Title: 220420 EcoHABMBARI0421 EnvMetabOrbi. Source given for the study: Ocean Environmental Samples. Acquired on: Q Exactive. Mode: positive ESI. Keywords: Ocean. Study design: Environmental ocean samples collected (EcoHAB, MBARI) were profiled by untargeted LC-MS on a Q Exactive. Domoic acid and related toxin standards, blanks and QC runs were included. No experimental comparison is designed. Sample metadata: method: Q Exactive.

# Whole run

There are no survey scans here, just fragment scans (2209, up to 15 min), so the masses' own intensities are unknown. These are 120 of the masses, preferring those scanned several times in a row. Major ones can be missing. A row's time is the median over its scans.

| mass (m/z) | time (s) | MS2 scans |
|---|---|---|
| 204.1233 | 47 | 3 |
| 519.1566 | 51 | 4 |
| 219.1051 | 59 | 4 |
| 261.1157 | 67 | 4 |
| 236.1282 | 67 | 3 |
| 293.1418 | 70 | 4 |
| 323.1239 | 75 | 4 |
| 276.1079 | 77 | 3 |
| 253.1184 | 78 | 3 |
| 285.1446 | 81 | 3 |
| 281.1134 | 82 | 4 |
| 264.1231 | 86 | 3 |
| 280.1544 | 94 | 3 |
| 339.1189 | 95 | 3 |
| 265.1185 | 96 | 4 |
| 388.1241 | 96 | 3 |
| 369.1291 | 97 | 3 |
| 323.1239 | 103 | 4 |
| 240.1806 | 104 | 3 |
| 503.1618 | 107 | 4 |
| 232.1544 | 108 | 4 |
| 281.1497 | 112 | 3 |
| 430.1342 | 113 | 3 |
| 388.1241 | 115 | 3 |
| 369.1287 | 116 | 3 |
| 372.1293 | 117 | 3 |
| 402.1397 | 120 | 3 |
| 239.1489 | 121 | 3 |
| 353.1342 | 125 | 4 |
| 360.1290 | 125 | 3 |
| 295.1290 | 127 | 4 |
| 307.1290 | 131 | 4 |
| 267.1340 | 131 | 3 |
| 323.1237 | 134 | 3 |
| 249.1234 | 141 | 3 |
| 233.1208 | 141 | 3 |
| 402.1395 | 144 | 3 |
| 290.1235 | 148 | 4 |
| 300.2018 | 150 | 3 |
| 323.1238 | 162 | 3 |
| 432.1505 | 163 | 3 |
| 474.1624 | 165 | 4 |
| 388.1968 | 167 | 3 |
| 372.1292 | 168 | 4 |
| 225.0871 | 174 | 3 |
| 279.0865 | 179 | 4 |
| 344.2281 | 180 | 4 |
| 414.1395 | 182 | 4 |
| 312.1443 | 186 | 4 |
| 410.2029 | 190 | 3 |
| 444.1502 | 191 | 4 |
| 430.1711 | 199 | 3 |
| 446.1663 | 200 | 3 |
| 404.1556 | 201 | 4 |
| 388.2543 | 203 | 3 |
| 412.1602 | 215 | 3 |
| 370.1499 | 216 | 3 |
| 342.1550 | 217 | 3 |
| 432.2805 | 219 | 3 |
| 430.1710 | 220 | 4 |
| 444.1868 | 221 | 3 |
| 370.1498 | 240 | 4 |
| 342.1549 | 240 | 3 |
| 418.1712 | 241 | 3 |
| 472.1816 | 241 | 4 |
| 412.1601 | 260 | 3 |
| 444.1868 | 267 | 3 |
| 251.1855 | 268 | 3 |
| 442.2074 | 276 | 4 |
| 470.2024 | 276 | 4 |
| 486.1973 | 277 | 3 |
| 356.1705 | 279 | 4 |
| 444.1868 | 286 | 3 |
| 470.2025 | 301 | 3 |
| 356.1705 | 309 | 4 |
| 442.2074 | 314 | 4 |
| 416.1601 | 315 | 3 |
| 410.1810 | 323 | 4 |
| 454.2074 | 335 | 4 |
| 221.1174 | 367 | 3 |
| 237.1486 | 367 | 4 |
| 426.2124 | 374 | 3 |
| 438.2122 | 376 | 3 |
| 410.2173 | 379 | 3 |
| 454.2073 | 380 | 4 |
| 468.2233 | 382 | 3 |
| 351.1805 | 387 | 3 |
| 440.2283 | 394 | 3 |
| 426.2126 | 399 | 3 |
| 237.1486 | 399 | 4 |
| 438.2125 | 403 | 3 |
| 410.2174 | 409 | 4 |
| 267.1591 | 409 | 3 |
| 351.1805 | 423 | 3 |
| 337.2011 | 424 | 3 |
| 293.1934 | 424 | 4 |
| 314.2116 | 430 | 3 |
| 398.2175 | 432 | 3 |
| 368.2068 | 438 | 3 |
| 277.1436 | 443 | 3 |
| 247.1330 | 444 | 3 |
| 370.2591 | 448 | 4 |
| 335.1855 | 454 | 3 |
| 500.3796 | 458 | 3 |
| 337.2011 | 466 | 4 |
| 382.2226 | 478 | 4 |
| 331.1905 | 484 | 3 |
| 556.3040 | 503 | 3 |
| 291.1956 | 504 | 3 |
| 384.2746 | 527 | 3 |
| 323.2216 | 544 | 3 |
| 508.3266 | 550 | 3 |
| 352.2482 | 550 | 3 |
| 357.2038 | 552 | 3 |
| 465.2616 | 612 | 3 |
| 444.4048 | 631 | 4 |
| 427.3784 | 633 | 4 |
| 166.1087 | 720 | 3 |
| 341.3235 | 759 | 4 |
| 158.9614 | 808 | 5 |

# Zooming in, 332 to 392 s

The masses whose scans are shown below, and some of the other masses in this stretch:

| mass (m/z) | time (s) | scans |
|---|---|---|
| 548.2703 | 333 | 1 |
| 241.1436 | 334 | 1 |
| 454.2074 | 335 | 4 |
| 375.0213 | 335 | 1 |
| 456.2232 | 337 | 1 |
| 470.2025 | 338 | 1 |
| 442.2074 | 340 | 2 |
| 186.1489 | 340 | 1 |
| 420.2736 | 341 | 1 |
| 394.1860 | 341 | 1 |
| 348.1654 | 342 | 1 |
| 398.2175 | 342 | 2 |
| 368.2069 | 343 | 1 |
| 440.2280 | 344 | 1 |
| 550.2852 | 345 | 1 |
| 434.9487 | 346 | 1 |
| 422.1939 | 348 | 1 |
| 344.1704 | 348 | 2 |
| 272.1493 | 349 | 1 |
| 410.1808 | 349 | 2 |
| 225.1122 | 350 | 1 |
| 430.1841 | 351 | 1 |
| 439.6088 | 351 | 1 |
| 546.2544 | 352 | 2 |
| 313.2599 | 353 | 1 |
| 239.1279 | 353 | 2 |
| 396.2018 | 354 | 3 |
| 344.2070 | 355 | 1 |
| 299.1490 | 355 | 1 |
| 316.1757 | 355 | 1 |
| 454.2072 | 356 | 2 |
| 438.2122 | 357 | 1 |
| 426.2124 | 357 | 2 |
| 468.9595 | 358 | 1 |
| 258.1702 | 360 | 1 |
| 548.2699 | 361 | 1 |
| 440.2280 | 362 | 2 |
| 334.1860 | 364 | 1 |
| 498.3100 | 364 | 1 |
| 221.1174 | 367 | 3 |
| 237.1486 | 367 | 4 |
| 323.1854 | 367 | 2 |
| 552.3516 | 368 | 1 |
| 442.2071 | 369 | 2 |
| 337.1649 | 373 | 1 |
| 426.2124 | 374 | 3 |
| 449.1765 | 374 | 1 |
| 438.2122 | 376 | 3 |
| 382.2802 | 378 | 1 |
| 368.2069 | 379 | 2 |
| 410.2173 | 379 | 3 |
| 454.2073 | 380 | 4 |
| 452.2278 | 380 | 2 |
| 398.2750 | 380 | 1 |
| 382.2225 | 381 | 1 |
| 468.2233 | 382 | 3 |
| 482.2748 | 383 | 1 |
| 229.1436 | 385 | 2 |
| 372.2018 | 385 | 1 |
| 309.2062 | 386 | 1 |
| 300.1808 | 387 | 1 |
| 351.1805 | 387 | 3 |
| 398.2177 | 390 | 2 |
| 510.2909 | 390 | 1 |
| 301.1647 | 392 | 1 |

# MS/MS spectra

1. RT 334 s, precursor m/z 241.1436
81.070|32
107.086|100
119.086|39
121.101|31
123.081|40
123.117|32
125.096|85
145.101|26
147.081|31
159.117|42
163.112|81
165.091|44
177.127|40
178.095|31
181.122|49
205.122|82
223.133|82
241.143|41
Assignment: Likely formula C13H20O4 ([M+H]+, ion C13H21O4+).
Assigned peaks: 81.070 C6H9+ | 107.086 C8H11+ | 119.086 C9H11+ | 121.101 C9H13+ | 123.081 C8H11O+ | 123.117 C9H15+ | 125.096 C8H13O+ | 145.101 C11H13+ | 147.081 C10H11O+ | 159.117 C12H15+ | 163.112 C11H15O+ | 165.091 C10H13O2+ | 177.127 C12H17O+ | 181.122 C11H17O2+ | 205.122 C13H17O2+ | 223.133 C13H19O3+ | 241.143 precursor

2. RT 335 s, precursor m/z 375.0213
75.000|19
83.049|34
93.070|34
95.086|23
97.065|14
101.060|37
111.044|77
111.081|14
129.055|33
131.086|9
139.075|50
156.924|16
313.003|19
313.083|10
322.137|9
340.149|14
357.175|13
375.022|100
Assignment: Formula candidates: C15H11N4O4S2+ 0.08. By mass alone: 139.075 C8H11O2+, 131.086 C10H11+, 129.055 C6H9O3+, 111.081 C7H11O+, 111.044 C6H7O2+, 101.060 C5H9O2+, 97.065 C6H9O+, 95.086 C7H11+, 93.070 C7H9+, 83.049 C5H7O+.

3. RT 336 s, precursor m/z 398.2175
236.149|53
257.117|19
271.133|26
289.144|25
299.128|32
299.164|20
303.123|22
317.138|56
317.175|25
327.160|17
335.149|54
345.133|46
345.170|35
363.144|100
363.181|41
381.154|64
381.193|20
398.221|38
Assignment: Composition C20H32NO7+; not identified further.
Assigned peaks: 236.149 C10H22NO5+ | 271.133 C17H19O3+ | 289.144 C17H21O4+ | 299.128 C18H19O4+ | 299.164 C19H23O3+ | 303.123 C17H19O5+ | 317.138 C18H21O5+ | 317.175 C19H25O4+ | 327.160 C20H23O4+ | 335.149 C18H23O6+ | 345.170 C20H25O5+ | 363.181 C20H27O6+ | 398.221 precursor

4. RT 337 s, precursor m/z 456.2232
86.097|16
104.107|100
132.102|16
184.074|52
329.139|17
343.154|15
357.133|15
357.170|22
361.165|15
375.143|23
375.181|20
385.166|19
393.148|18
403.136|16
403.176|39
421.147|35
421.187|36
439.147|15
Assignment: Formula candidates: C22H34NO9+ 0.59. Assuming C22H34NO9+: assigned ions: 421.187 C22H29O8+, 403.176 C22H27O7+, 385.166 C22H25O6+, 375.181 C21H27O6+, 375.143 C20H23O7+, 361.165 C20H25O6+, 357.170 C21H25O5+, 343.154 C20H23O5+, 329.139 C19H21O5+. Precursor loses H2O + NH3 to 421.187.

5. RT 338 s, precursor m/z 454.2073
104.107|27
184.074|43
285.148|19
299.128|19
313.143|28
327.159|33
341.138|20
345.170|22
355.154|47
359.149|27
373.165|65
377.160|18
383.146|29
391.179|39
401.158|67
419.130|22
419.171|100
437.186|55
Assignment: Precursor loses H2O + NH3 to 419.171. By mass alone: 104.107 C5H14NO+. Commonly read as 104.107 (choline), though other structures fit.

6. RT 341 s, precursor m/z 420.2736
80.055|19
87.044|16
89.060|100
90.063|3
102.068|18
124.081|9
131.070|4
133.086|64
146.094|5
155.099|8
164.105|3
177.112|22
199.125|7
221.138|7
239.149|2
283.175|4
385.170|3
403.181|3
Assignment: Formula candidates: C24H38NO5+ 0.18. By mass alone: 133.086 C6H13O3+, 89.060 C4H9O2+, 87.044 C4H7O2+. Commonly read as 133.086 (polyethylene glycol unit), 89.060 (polyethylene glycol unit), though other structures fit.

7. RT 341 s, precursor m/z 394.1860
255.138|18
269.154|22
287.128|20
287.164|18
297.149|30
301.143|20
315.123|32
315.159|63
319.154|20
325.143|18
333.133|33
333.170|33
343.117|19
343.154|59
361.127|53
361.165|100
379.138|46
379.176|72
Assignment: Ion formula probably C20H28NO7+.
Assigned peaks: 255.138 C17H19O2+ | 269.154 C18H21O2+ | 287.128 C17H19O4+ | 287.164 C18H23O3+ | 297.149 C19H21O3+ | 301.143 C18H21O4+ | 315.123 C18H19O5+ | 315.159 C19H23O4+ | 319.154 C18H23O5+ | 333.133 C18H21O6+ | 333.170 C19H25O5+

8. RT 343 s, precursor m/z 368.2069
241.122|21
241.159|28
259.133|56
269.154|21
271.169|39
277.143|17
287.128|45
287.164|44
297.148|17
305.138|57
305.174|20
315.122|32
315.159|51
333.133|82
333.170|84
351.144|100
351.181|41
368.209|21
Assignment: Likely formula C19H26O6 ([M+NH4]+, ion C19H30NO6+).
Assigned peaks: 241.122 C16H17O2+ | 241.159 C17H21O+ | 259.133 C16H19O3+ | 269.154 C18H21O2+ | 271.169 C18H23O2+ | 277.143 C16H21O4+ | 287.128 C17H19O4+ | 287.164 C18H23O3+ | 297.148 C19H21O3+ | 305.138 C17H21O5+ | 305.174 C18H25O4+ | 315.159 C19H23O4+ | 333.170 C19H25O5+ | 351.181 C19H27O6+ | 368.209 precursor

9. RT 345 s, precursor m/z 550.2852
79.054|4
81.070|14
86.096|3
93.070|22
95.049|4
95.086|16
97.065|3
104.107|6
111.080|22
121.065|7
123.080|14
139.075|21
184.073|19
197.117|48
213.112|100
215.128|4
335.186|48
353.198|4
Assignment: By mass alone: 139.075 C8H11O2+, 123.080 C8H11O+, 121.065 C8H9O+, 111.080 C7H11O+, 104.107 C5H14NO+, 95.086 C7H11+, 93.070 C7H9+, 81.070 C6H9+.

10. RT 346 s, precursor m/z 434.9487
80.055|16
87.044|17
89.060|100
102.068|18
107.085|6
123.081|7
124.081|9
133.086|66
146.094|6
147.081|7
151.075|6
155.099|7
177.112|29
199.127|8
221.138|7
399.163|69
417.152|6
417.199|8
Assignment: By mass alone: 133.086 C6H13O3+, 123.081 C8H11O+, 107.085 C8H11+, 89.060 C4H9O2+, 87.044 C4H7O2+. Commonly read as 133.086 (polyethylene glycol unit), 89.060 (polyethylene glycol unit), though other structures fit.

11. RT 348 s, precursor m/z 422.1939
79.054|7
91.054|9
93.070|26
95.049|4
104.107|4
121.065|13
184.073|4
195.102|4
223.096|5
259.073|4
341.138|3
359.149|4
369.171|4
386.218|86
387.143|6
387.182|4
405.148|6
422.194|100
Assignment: Precursor loses HCl to 386.218. By mass alone: 121.065 C8H9O+, 93.070 C7H9+, 91.054 C7H7+, 79.054 C6H7+.

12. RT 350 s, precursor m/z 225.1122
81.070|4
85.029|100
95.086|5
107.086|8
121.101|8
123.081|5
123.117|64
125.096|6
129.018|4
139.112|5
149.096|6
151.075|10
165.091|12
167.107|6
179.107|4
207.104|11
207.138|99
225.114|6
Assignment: Likely formula C12H16O4 ([M+H]+, ion C12H17O4+).
Assigned peaks: 85.029 C4H5O2+ | 95.086 C7H11+ | 107.086 C8H11+ | 121.101 C9H13+ | 123.081 C8H11O+ | 123.117 C9H15+ | 125.096 C8H13O+ | 139.112 C9H15O+ | 149.096 C10H13O+ | 151.075 C9H11O2+ | 165.091 C10H13O2+ | 167.107 C10H15O2+ | 179.107 C11H15O2+ | 225.114 precursor

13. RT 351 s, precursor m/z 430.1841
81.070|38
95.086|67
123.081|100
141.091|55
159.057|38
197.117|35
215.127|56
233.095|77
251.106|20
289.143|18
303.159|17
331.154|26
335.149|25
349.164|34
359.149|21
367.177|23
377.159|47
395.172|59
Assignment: Ion formula probably C21H29NNaO7+. This ion alone may not settle the call.
Assigned peaks: 81.070 C6H9+ | 95.086 C7H11+ | 123.081 C8H11O+ | 141.091 C8H13O2+ | 197.117 C11H17O3+ | 215.127 C11H19O4+ | 289.143 C17H21O4+ | 303.159 C18H23O4+ | 331.154 C19H23O5+ | 335.149 C18H23O6+ | 349.164 C19H25O6+ | 359.149 C20H23O6+ | 377.159 C20H25O7+

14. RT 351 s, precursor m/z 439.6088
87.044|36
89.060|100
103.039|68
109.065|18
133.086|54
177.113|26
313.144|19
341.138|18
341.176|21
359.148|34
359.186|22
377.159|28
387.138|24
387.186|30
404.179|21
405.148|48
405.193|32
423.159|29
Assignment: By mass alone: 133.086 C6H13O3+, 109.065 C7H9O+, 103.039 C4H7O3+, 89.060 C4H9O2+, 87.044 C4H7O2+. Commonly read as 133.086 (polyethylene glycol unit), 89.060 (polyethylene glycol unit), though other structures fit.

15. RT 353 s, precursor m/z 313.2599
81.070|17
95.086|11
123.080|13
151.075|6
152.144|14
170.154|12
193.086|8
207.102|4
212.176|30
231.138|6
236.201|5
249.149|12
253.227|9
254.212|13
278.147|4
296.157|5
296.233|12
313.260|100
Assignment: Likely formula C16H32N4O2 ([M+H]+, ion C16H33N4O2+). This scan alone may not settle the call.
Assigned peaks: 81.070 C6H9+ | 95.086 C7H11+ | 123.080 C8H11O+ | 151.075 C9H11O2+ | 152.144 C10H18N+ | 170.154 C10H20NO+ | 212.176 C11H22N3O+ | 236.201 C15H26NO+ | 253.227 C15H29N2O+ | 254.212 C15H28NO2+ | 296.233 C16H30N3O2+ | 313.260 precursor

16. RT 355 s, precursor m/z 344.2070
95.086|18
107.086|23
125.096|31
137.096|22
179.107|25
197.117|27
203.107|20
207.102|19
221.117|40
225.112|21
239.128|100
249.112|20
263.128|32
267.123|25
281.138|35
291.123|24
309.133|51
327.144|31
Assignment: Likely formula C17H26O6 ([M+NH4]+, ion C17H30NO6+).
Assigned peaks: 95.086 C7H11+ | 107.086 C8H11+ | 125.096 C8H13O+ | 137.096 C9H13O+ | 179.107 C11H15O2+ | 197.117 C11H17O3+ | 225.112 C12H17O4+ | 239.128 C13H19O4+ | 249.112 C14H17O4+ | 263.128 C15H19O4+ | 267.123 C14H19O5+ | 281.138 C15H21O5+

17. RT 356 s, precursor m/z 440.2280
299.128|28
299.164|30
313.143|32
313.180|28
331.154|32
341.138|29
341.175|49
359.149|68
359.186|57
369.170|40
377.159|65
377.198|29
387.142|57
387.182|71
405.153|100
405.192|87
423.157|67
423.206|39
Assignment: Likely formula C22H30O8 ([M+NH4]+, ion C22H34NO8+).
Assigned peaks: 299.164 C19H23O3+ | 313.143 C19H21O4+ | 313.180 C20H25O3+ | 331.154 C19H23O5+ | 341.138 C20H21O5+ | 341.175 C21H25O4+ | 359.149 C20H23O6+ | 359.186 C21H27O5+ | 369.170 C22H25O5+ | 377.159 C20H25O7+ | 387.182 C22H27O6+

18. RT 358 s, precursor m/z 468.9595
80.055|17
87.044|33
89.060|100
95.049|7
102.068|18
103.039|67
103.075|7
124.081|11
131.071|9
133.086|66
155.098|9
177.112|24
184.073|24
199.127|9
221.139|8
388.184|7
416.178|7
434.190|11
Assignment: By mass alone: 133.086 C6H13O3+, 131.071 C6H11O3+, 103.075 C5H11O2+, 103.039 C4H7O3+, 95.049 C6H7O+, 89.060 C4H9O2+, 87.044 C4H7O2+. Commonly read as 133.086 (polyethylene glycol unit), 89.060 (polyethylene glycol unit), though other structures fit.

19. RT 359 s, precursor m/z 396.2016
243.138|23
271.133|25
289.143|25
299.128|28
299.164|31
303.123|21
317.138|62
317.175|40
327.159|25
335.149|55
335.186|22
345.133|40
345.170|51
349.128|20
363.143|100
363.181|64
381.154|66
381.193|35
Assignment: Likely formula C20H26O7 ([M+NH4]+, ion C20H30NO7+).
Assigned peaks: 243.138 C16H19O2+ | 271.133 C17H19O3+ | 289.143 C17H21O4+ | 299.128 C18H19O4+ | 299.164 C19H23O3+ | 303.123 C17H19O5+ | 317.138 C18H21O5+ | 317.175 C19H25O4+ | 335.149 C18H23O6+ | 335.186 C19H27O5+

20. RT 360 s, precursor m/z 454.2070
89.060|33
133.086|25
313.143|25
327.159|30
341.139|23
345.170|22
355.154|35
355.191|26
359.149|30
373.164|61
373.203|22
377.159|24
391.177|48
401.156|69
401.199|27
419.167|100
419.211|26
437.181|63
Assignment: Likely formula C22H28O9 ([M+NH4]+, ion C22H32NO9+).
Assigned peaks: 89.060 C4H9O2+ | 133.086 C6H13O3+ | 313.143 C19H21O4+ | 327.159 C20H23O4+ | 341.139 C20H21O5+ | 345.170 C20H25O5+ | 355.154 C21H23O5+ | 359.149 C20H23O6+ | 373.164 C21H25O6+ | 377.159 C20H25O7+ | 437.181 C22H29O9+

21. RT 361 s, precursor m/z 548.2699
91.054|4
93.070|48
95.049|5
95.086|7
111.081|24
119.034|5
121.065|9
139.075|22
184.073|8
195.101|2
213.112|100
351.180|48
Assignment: Formula candidates: C25H42NO12+ 0.90. The first would be C25H38O12 as [M+NH4]+. Assuming C25H42NO12+: peaks explained: 351.180 C19H27O6+, 213.112 C11H17O4+, 139.075 C8H11O2+, 121.065 C8H9O+, 119.034 C4H7O4+, 111.081 C7H11O+, 95.086 C7H11+, 95.049 C6H7O+, 93.070 C7H9+, 91.054 C7H7+.

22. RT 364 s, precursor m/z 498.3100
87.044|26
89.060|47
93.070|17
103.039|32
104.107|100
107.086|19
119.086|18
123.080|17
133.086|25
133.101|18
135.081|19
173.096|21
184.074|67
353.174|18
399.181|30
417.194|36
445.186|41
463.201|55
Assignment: By mass alone: 135.081 C9H11O+, 133.101 C10H13+, 133.086 C6H13O3+, 123.080 C8H11O+, 119.086 C9H11+, 107.086 C8H11+, 104.107 C5H14NO+, 103.039 C4H7O3+, 93.070 C7H9+, 89.060 C4H9O2+, 87.044 C4H7O2+. Commonly read as 133.086 (polyethylene glycol unit), 104.107 (choline), 89.060 (polyethylene glycol unit), though other structures fit.

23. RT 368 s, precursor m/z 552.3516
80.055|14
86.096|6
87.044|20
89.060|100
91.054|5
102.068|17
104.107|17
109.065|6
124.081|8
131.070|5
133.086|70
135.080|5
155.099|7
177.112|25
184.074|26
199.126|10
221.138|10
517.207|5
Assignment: Formula candidates: C30H50NO8+ 0.13. By mass alone: 133.086 C6H13O3+, 131.070 C6H11O3+, 109.065 C7H9O+, 104.107 C5H14NO+, 89.060 C4H9O2+, 87.044 C4H7O2+, 86.096 C5H12N+. Commonly read as 133.086 (polyethylene glycol unit), 104.107 (choline), 89.060 (polyethylene glycol unit), though other structures fit.

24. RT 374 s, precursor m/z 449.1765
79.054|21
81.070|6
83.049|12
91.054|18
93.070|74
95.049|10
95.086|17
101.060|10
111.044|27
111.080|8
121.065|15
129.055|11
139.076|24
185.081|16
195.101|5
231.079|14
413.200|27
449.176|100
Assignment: Precursor loses HCl to 413.200. By mass alone: 139.076 C8H11O2+, 129.055 C6H9O3+, 121.065 C8H9O+, 111.080 C7H11O+, 111.044 C6H7O2+, 101.060 C5H9O2+, 95.086 C7H11+, 95.049 C6H7O+, 93.070 C7H9+, 91.054 C7H7+, 83.049 C5H7O+, 81.070 C6H9+, 79.054 C6H7+. Commonly read as 91.054 (benzyl or tropylium), though other structures fit.

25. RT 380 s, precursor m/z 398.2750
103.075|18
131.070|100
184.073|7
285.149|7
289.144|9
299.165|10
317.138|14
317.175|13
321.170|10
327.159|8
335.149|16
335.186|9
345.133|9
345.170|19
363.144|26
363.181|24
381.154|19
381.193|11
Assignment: Likely formula C18H36O8 ([M+NH4]+, ion C18H40NO8+). Much of the strong signal is not assigned to this ion.

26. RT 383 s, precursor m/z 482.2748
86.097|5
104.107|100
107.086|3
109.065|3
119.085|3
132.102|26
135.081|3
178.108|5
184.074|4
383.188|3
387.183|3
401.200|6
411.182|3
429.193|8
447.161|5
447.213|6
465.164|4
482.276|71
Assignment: Ion formula probably C25H40NO8+. This scan alone may not settle the call.
Assigned peaks: 86.097 C5H12N+ | 104.107 C5H14NO+ | 132.102 C6H14NO2+ | 178.108 C7H16NO4+ | 482.276 precursor

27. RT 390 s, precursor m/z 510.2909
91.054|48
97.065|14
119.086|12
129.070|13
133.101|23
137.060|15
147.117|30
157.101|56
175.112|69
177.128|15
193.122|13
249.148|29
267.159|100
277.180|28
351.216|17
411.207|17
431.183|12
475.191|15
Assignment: Ion formula probably C23H44NO11+.
Assigned peaks: 91.054 C7H7+ | 97.065 C6H9O+ | 119.086 C9H11+ | 129.070 C10H9+ | 133.101 C10H13+ | 137.060 C8H9O2+ | 147.117 C11H15+ | 157.101 C12H13+ | 175.112 C12H15O+ | 177.128 C12H17O+ | 193.122 C12H17O2+ | 249.148 C15H21O3+ | 267.159 C15H23O4+ | 277.180 C17H25O3+ | 351.216 C20H31O5+

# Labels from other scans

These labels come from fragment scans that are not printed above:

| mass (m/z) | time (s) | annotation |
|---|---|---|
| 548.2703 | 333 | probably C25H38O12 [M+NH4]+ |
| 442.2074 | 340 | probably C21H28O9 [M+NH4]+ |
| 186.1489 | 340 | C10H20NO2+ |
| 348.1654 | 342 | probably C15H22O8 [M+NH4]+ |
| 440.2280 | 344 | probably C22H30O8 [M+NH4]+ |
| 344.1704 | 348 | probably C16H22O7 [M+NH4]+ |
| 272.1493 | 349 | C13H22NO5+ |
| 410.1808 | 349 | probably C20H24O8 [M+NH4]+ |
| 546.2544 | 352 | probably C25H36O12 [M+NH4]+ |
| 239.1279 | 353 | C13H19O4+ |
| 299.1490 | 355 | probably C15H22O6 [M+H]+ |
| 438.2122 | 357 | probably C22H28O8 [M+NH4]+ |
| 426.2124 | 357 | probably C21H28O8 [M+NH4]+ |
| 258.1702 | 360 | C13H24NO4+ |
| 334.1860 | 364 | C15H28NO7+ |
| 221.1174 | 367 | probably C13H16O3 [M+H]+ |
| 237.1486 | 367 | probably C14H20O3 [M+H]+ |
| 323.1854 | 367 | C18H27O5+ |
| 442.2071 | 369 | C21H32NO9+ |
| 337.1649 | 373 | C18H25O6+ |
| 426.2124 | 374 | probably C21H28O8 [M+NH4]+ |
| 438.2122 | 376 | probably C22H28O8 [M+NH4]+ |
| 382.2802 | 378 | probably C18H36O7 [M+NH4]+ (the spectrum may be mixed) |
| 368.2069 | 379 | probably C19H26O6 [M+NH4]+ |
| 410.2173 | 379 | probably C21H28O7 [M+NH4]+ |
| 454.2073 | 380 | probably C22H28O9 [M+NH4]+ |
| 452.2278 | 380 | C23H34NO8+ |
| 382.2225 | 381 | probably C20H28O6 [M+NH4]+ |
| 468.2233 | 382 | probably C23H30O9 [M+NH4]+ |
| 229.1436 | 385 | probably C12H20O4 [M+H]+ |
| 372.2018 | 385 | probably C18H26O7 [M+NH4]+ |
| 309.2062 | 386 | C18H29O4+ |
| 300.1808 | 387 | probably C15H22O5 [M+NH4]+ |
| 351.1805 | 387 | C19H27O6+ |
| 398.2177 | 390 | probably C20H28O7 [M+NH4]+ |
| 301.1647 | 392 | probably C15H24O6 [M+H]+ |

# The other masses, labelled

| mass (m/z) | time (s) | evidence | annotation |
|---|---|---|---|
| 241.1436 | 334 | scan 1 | probably C13H20O4 [M+H]+ |
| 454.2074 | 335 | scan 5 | not assigned |
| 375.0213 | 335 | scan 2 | not assigned |
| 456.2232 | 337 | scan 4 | not assigned |
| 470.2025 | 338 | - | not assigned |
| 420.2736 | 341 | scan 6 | not assigned |
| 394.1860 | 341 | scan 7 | tentatively C20H28NO7+ |
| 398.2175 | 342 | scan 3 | C20H32NO7+ |
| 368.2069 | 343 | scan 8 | probably C19H26O6 [M+NH4]+ |
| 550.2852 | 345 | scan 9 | not assigned |
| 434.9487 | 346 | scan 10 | not assigned |
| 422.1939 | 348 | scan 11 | not assigned |
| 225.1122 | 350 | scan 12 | probably C12H16O4 [M+H]+ |
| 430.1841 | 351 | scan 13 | tentatively C21H29NNaO7+ |
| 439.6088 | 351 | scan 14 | not assigned |
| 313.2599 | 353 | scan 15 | probably C16H32N4O2 [M+H]+ |
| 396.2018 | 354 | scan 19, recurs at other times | probably C20H26O7 [M+NH4]+ (perhaps background, or a peak's tail) |
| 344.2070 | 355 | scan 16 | probably C17H26O6 [M+NH4]+ |
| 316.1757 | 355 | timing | probably [M+NH4]+ of the molecule that gives 299.1490 (C15H22O6) |
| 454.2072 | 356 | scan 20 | probably C22H28O9 [M+NH4]+ |
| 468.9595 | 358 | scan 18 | not assigned |
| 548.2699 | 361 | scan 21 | not assigned |
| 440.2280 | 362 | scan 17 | probably C22H30O8 [M+NH4]+ |
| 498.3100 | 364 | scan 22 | not assigned |
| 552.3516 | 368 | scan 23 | not assigned |
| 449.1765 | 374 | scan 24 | not assigned |
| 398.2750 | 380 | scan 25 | probably C18H36O8 [M+NH4]+ (the spectrum may be mixed) |
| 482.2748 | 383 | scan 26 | tentatively C25H40NO8+ |
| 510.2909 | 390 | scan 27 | tentatively C23H44NO11+ |

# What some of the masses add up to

- At 355 s, 2 masses probably come from one molecule, C15H22O6: 299.1490 [M+H]+ and 316.1757 [M+NH4]+.